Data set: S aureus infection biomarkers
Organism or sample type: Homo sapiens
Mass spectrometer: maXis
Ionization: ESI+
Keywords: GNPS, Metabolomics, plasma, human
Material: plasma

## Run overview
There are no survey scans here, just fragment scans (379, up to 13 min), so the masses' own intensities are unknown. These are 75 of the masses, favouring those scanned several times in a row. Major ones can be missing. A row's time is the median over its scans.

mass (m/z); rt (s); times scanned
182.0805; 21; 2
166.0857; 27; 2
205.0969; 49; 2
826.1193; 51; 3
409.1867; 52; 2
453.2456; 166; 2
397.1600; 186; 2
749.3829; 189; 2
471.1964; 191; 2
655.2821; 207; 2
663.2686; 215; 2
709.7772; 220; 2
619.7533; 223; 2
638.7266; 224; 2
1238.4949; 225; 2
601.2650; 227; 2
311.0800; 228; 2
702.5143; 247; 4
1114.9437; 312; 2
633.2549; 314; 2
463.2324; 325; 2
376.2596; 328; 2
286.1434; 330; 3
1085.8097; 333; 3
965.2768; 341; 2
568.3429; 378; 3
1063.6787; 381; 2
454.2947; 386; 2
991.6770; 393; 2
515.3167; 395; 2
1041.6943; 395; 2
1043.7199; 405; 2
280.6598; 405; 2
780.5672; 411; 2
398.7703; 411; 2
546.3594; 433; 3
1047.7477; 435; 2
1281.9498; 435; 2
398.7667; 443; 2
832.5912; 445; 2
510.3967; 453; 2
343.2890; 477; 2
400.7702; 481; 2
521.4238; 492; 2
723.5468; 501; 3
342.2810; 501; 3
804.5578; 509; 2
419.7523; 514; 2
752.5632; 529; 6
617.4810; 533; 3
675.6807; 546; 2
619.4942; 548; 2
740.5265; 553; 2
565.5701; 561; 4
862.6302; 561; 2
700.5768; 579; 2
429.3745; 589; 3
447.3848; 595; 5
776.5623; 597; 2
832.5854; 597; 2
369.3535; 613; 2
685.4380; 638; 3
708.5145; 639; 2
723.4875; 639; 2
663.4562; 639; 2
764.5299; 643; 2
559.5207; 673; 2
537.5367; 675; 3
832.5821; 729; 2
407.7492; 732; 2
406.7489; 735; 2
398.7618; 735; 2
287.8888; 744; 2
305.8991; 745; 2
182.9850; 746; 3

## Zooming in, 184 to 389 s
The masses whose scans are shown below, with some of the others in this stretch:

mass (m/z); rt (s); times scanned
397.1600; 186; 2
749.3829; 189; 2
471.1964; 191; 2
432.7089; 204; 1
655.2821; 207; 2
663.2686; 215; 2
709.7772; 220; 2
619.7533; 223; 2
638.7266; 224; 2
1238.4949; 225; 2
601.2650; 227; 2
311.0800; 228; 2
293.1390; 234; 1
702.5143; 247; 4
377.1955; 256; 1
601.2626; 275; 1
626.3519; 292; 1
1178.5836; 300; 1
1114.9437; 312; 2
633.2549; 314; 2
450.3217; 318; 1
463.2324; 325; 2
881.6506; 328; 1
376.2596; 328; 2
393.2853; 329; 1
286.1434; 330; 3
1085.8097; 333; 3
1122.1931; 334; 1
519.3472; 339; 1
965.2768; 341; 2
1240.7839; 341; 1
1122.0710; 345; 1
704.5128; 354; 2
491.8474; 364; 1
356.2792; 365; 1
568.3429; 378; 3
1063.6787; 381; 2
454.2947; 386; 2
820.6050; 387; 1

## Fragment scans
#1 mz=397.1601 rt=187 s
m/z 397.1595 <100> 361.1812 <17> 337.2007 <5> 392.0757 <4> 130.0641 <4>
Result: Tentative composition C18H25N2O8+. Another ion of the same compound would help confirm this.

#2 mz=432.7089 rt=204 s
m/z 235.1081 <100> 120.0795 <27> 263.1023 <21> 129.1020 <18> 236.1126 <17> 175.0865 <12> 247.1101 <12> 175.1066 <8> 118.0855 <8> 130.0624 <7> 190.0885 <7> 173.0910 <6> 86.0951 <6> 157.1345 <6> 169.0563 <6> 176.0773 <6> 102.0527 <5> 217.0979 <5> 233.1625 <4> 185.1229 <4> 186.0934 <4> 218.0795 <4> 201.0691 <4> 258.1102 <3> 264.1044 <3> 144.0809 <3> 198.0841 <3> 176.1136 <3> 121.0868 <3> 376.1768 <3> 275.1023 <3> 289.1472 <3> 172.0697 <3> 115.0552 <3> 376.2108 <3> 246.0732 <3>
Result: Fragments with one fitting formula: 118.0855 C5H12NO2+, 86.0951 C5H12N+.

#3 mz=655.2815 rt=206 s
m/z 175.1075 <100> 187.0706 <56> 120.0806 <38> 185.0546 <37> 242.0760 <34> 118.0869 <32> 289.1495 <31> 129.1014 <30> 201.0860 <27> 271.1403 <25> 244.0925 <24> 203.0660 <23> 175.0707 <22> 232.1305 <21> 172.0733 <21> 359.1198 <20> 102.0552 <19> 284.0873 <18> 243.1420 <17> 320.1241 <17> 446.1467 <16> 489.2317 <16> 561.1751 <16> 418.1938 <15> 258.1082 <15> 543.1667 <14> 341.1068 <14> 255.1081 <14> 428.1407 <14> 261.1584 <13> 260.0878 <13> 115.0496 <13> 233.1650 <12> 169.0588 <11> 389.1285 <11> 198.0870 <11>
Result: Fragments with one fitting formula: 118.0869 C5H12NO2+, 102.0552 C4H8NO2+.

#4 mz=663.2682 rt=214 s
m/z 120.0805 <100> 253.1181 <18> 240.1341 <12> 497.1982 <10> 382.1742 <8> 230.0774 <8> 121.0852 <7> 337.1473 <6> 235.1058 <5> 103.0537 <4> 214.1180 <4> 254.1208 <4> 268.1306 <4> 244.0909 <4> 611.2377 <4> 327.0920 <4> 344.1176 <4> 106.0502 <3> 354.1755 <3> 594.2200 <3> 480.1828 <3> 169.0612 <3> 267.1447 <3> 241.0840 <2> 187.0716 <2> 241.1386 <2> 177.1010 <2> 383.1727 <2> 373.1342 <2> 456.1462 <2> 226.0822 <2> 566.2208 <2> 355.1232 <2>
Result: Not annotated.

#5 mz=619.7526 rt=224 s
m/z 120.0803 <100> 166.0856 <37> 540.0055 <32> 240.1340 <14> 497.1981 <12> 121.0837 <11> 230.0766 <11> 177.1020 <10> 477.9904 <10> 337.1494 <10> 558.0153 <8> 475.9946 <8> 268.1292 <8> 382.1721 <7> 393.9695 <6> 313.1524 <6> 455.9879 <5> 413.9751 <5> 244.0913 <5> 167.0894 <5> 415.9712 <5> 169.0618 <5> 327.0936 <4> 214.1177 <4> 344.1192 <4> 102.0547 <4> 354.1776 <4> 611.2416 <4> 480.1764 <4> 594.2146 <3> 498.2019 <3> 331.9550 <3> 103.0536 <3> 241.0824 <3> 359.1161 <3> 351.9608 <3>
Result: Likely inorganic or metal-containing ion. This scan alone may not settle the call.

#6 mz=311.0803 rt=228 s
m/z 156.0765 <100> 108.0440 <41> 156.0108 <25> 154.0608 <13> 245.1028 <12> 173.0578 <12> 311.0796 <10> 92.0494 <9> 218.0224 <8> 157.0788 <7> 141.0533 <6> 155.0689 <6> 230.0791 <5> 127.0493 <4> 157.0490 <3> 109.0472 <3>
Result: [M+H]+ of C12H14N4O4S, probably Sulfadimethoxine, COc1cc(NS(=O)(=O)c2ccc(N)cc2)nc(OC)n1. Likely class: Benzene and substituted derivatives.
Chance of each structure for C12H14N4O4S [M+H]+:
  Sulfadimethoxine, COc1cc(NS(=O)(=O)c2ccc(N)cc2)nc(OC)n1 (0.78)
  sulphamoprine, COc1cc(OC)nc(NS(=O)(=O)c2ccc(N)cc2)n1 (0.09)
  Sulfadoxine, COc1ncnc(NS(=O)(=O)c2ccc(N)cc2)c1OC (0.05)
  none of these (0.08)
Fragment ions:
  92.0494 C6H6N+ (*c1ccc(N)cc1)
  108.0440 C6H6NO+
  154.0608 C6H8N3O2+ (*Nc1cc(OC)nc(OC)n1)
  156.0108 C6H6NO2S+ (*S(=O)(=O)c1ccc(N)cc1)
  156.0765 C6H10N3O2+ (*Nc1cc(OC)nc(OC)n1)
  218.0224 C6H8N3O4S+ (*S(=O)(=O)Nc1cc(OC)nc(OC)n1)
  245.1028 C12H13N4O2+
  311.0796 precursor

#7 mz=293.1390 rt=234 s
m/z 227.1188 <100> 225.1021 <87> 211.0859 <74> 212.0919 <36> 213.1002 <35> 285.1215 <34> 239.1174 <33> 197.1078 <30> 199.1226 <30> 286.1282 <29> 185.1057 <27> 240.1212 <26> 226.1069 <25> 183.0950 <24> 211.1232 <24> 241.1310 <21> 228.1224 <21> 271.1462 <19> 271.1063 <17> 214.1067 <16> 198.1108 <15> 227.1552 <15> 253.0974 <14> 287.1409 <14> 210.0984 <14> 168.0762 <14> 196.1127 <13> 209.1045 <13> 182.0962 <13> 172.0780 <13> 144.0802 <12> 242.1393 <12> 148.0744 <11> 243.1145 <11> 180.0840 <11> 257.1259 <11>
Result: Probably not a sample metabolite as such: calcium adduct ion, CaC10H25N2O5+.

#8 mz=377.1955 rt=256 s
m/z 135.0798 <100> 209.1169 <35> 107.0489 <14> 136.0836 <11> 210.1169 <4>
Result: [M+H]+ of C21H28O6, probably Bisphenol A bis(2,3-dihydroxypropyl) ether, CC(C)(c1ccc(OCC(O)CO)cc1)c1ccc(OCC(O)CO)cc1.
Chance of each structure for C21H28O6 [M+H]+:
  Bisphenol A bis(2,3-dihydroxypropyl) ether, CC(C)(c1ccc(OCC(O)CO)cc1)c1ccc(OCC(O)CO)cc1 (0.85)
  none of these (0.15)
Fragment ions:
  107.0489 C7H7O+
  135.0798 C9H11O+
  209.1169 C12H17O3+ (*C(C)(C)c1ccc(OCC(O)CO)cc1)

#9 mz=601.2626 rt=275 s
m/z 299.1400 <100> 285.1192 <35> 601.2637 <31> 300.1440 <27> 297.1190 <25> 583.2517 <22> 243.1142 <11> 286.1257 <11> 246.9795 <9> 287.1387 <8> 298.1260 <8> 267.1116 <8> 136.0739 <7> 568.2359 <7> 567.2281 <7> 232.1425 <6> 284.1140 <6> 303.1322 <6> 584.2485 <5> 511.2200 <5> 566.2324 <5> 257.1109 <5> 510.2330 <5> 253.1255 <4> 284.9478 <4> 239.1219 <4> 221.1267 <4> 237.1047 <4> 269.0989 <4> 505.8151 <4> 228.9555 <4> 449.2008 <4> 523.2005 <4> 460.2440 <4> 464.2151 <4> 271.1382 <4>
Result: Ion C33H37N4O7+, likely [M+H]+ of C33H36N4O7; structure open. Likely class: Tetrapyrroles and derivatives.
Chance of each structure for C33H36N4O7 [M+H]+:
  C=CC1=C(C)C(=Cc2[nH]c(Cc3[nH]c(C=C4NC(=O)C(C)=C4C=C)c(C)c3CCC(=O)O)c(CCC(=O)O)c2C)[NH+]([O-])C1=O (0.06)
  C=CC1=C(C)C(=Cc2[nH]c(Cc3[nH]c(C=C4NC(=O)C(C)=C4C=C)c(CO)c3CCC(=O)O)c(CCC(=O)O)c2C)NC1=O (in silico) (0.04)
  none of these (0.90)
Fragment ions:
  232.1425 C13H18N3O+
  237.1047 C15H13N2O+
  239.1219 C8H19N2O6+
  253.1255 C10H21O7+
  284.1140 C13H18NO6+
  285.1192 C11H17N4O5+
  287.1387 C16H19N2O3+
  297.1190 C12H17N4O5+
  566.2324 C33H32N3O6+
  567.2281 C32H31N4O6+
  583.2517 C33H35N4O6+
  601.2637 precursor

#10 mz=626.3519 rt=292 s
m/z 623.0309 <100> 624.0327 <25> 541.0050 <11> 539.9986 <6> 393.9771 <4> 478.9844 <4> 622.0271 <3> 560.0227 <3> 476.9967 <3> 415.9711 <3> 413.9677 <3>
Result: Tentative composition C32H52NO11+. This scan alone may not settle the call. Some main peaks are unassigned, so the spectrum may be mixed.

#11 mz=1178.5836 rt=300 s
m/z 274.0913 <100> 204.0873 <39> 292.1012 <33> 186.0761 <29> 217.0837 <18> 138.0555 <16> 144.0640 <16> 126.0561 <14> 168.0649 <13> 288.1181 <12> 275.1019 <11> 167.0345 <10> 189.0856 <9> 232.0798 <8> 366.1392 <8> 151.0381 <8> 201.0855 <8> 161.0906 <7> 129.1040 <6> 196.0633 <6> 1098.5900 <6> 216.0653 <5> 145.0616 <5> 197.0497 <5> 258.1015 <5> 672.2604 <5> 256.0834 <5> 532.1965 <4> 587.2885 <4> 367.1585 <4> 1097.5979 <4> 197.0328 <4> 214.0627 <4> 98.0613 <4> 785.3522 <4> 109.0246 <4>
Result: Fragments with one fitting formula: 161.0906 C6H13N2O3+, 129.1040 C6H13N2O+.

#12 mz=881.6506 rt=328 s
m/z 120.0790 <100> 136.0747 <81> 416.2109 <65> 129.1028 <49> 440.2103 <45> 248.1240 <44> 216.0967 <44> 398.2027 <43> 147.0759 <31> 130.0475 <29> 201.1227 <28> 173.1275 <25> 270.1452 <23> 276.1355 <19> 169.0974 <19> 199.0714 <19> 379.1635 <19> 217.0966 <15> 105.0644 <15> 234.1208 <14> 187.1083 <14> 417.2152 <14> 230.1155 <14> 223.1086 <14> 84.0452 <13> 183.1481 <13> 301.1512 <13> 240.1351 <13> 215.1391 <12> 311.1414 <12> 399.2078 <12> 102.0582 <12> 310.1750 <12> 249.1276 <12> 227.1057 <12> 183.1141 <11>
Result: Fragments with one fitting formula: 105.0644 C3H9N2O2+, 84.0452 C4H6NO+.

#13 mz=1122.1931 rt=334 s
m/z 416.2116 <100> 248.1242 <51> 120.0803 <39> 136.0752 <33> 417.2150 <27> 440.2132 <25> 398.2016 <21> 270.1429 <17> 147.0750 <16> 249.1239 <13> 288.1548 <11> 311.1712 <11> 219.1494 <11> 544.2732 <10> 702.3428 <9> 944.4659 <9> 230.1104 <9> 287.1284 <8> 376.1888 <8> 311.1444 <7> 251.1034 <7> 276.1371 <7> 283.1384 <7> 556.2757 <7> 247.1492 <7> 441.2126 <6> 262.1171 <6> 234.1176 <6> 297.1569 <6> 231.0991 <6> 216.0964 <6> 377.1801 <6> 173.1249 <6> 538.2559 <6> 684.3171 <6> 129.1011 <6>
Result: Fragments with one fitting formula: 147.0750 C5H11N2O3+.

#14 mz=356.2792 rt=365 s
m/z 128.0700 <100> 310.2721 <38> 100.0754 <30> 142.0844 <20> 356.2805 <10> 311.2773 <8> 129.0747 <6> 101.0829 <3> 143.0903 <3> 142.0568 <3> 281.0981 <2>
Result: [M+H]+ of C20H37NO4; probably 1-(3-dodecoxy-3-oxopropyl)pyrrolidine-2-carboxylic acid, CCCCCCCCCCCCOC(=O)CCN1CCCC1C(=O)O or a near isomer. Likely class: Carboxylic acids and derivatives.
Fragment ions:
  100.0754 C5H10NO+
  128.0700 C6H10NO2+
  142.0844 C7H12NO2+
  310.2721 C19H36NO2+
  356.2805 precursor

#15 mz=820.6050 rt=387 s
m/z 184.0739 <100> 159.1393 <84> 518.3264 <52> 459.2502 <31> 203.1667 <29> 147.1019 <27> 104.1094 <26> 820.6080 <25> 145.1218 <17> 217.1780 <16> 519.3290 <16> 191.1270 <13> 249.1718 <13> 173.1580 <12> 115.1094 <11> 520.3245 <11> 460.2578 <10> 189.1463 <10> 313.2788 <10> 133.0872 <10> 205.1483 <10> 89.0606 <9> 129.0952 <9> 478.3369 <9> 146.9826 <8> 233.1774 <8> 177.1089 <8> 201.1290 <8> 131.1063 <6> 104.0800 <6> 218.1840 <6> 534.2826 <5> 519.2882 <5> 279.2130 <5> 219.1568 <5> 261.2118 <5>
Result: Likely the lipid PC 36:1;O2 (C44H86NO10P, [M+H]+).
Fragment ions:
  131.1063 C7H15O2+
  145.1218 C8H17O2+
  146.9826 C4H4O4P+
  147.1019 C7H15O3+
  159.1393 C9H19O2+
  189.1463 C10H21O3+
  191.1270 C9H19O4+
  201.1290 C14H17O+
  217.1780 C12H25O3+
  219.1568 C11H23O4+
  279.2130 C21H27+
  520.3245 C22H51NO10P+
  820.6080 precursor

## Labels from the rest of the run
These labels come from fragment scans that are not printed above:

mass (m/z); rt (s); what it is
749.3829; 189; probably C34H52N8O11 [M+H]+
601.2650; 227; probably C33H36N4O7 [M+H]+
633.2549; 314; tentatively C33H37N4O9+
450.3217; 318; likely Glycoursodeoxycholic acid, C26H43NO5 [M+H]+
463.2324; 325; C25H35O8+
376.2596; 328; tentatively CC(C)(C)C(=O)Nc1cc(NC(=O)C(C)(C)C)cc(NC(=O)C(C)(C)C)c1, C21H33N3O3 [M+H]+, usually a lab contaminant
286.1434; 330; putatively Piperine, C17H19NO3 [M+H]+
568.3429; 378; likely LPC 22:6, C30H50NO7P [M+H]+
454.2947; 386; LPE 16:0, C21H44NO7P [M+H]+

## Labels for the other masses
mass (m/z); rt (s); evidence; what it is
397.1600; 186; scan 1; tentatively C18H25N2O8+
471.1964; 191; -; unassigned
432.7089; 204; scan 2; unassigned
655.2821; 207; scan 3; unassigned
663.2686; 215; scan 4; unassigned
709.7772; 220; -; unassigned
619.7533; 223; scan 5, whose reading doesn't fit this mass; unassigned
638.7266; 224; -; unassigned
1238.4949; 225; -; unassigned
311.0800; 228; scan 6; likely Sulfadimethoxine, C12H14N4O4S [M+H]+, often an added standard
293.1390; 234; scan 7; probably a calcium adduct ion
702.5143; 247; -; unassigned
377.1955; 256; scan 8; likely Bisphenol A bis(2,3-dihydroxypropyl) ether, C21H28O6 [M+H]+, usually a lab contaminant
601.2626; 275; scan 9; probably C33H36N4O7 [M+H]+
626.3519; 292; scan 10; tentatively C32H52NO11+ (the spectrum may be mixed)
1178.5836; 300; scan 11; unassigned
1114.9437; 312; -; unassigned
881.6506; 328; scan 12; unassigned
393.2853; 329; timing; probably [M+NH4]+ of the molecule that gives 376.2596 (C21H33N3O3), usually a lab contaminant
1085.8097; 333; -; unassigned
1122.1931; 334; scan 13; unassigned
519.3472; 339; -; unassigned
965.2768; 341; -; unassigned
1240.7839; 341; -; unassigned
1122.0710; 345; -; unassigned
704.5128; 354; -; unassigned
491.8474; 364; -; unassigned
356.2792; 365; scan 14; likely 1-(3-dodecoxy-3-oxopropyl)pyrrolidine-2-carboxylic acid or an isomer, C20H37NO4 [M+H]+, usually a lab contaminant
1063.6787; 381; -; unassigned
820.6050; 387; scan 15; likely PC 36:1;O2, C44H86NO10P [M+H]+

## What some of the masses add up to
- At 328 s, 2 masses probably come from one molecule, tentatively CC(C)(C)C(=O)Nc1cc(NC(=O)C(C)(C)C)cc(NC(=O)C(C)(C)C)c1 (C21H33N3O3), usually a lab contaminant: 376.2596 [M+H]+ and 393.2853 [M+NH4]+.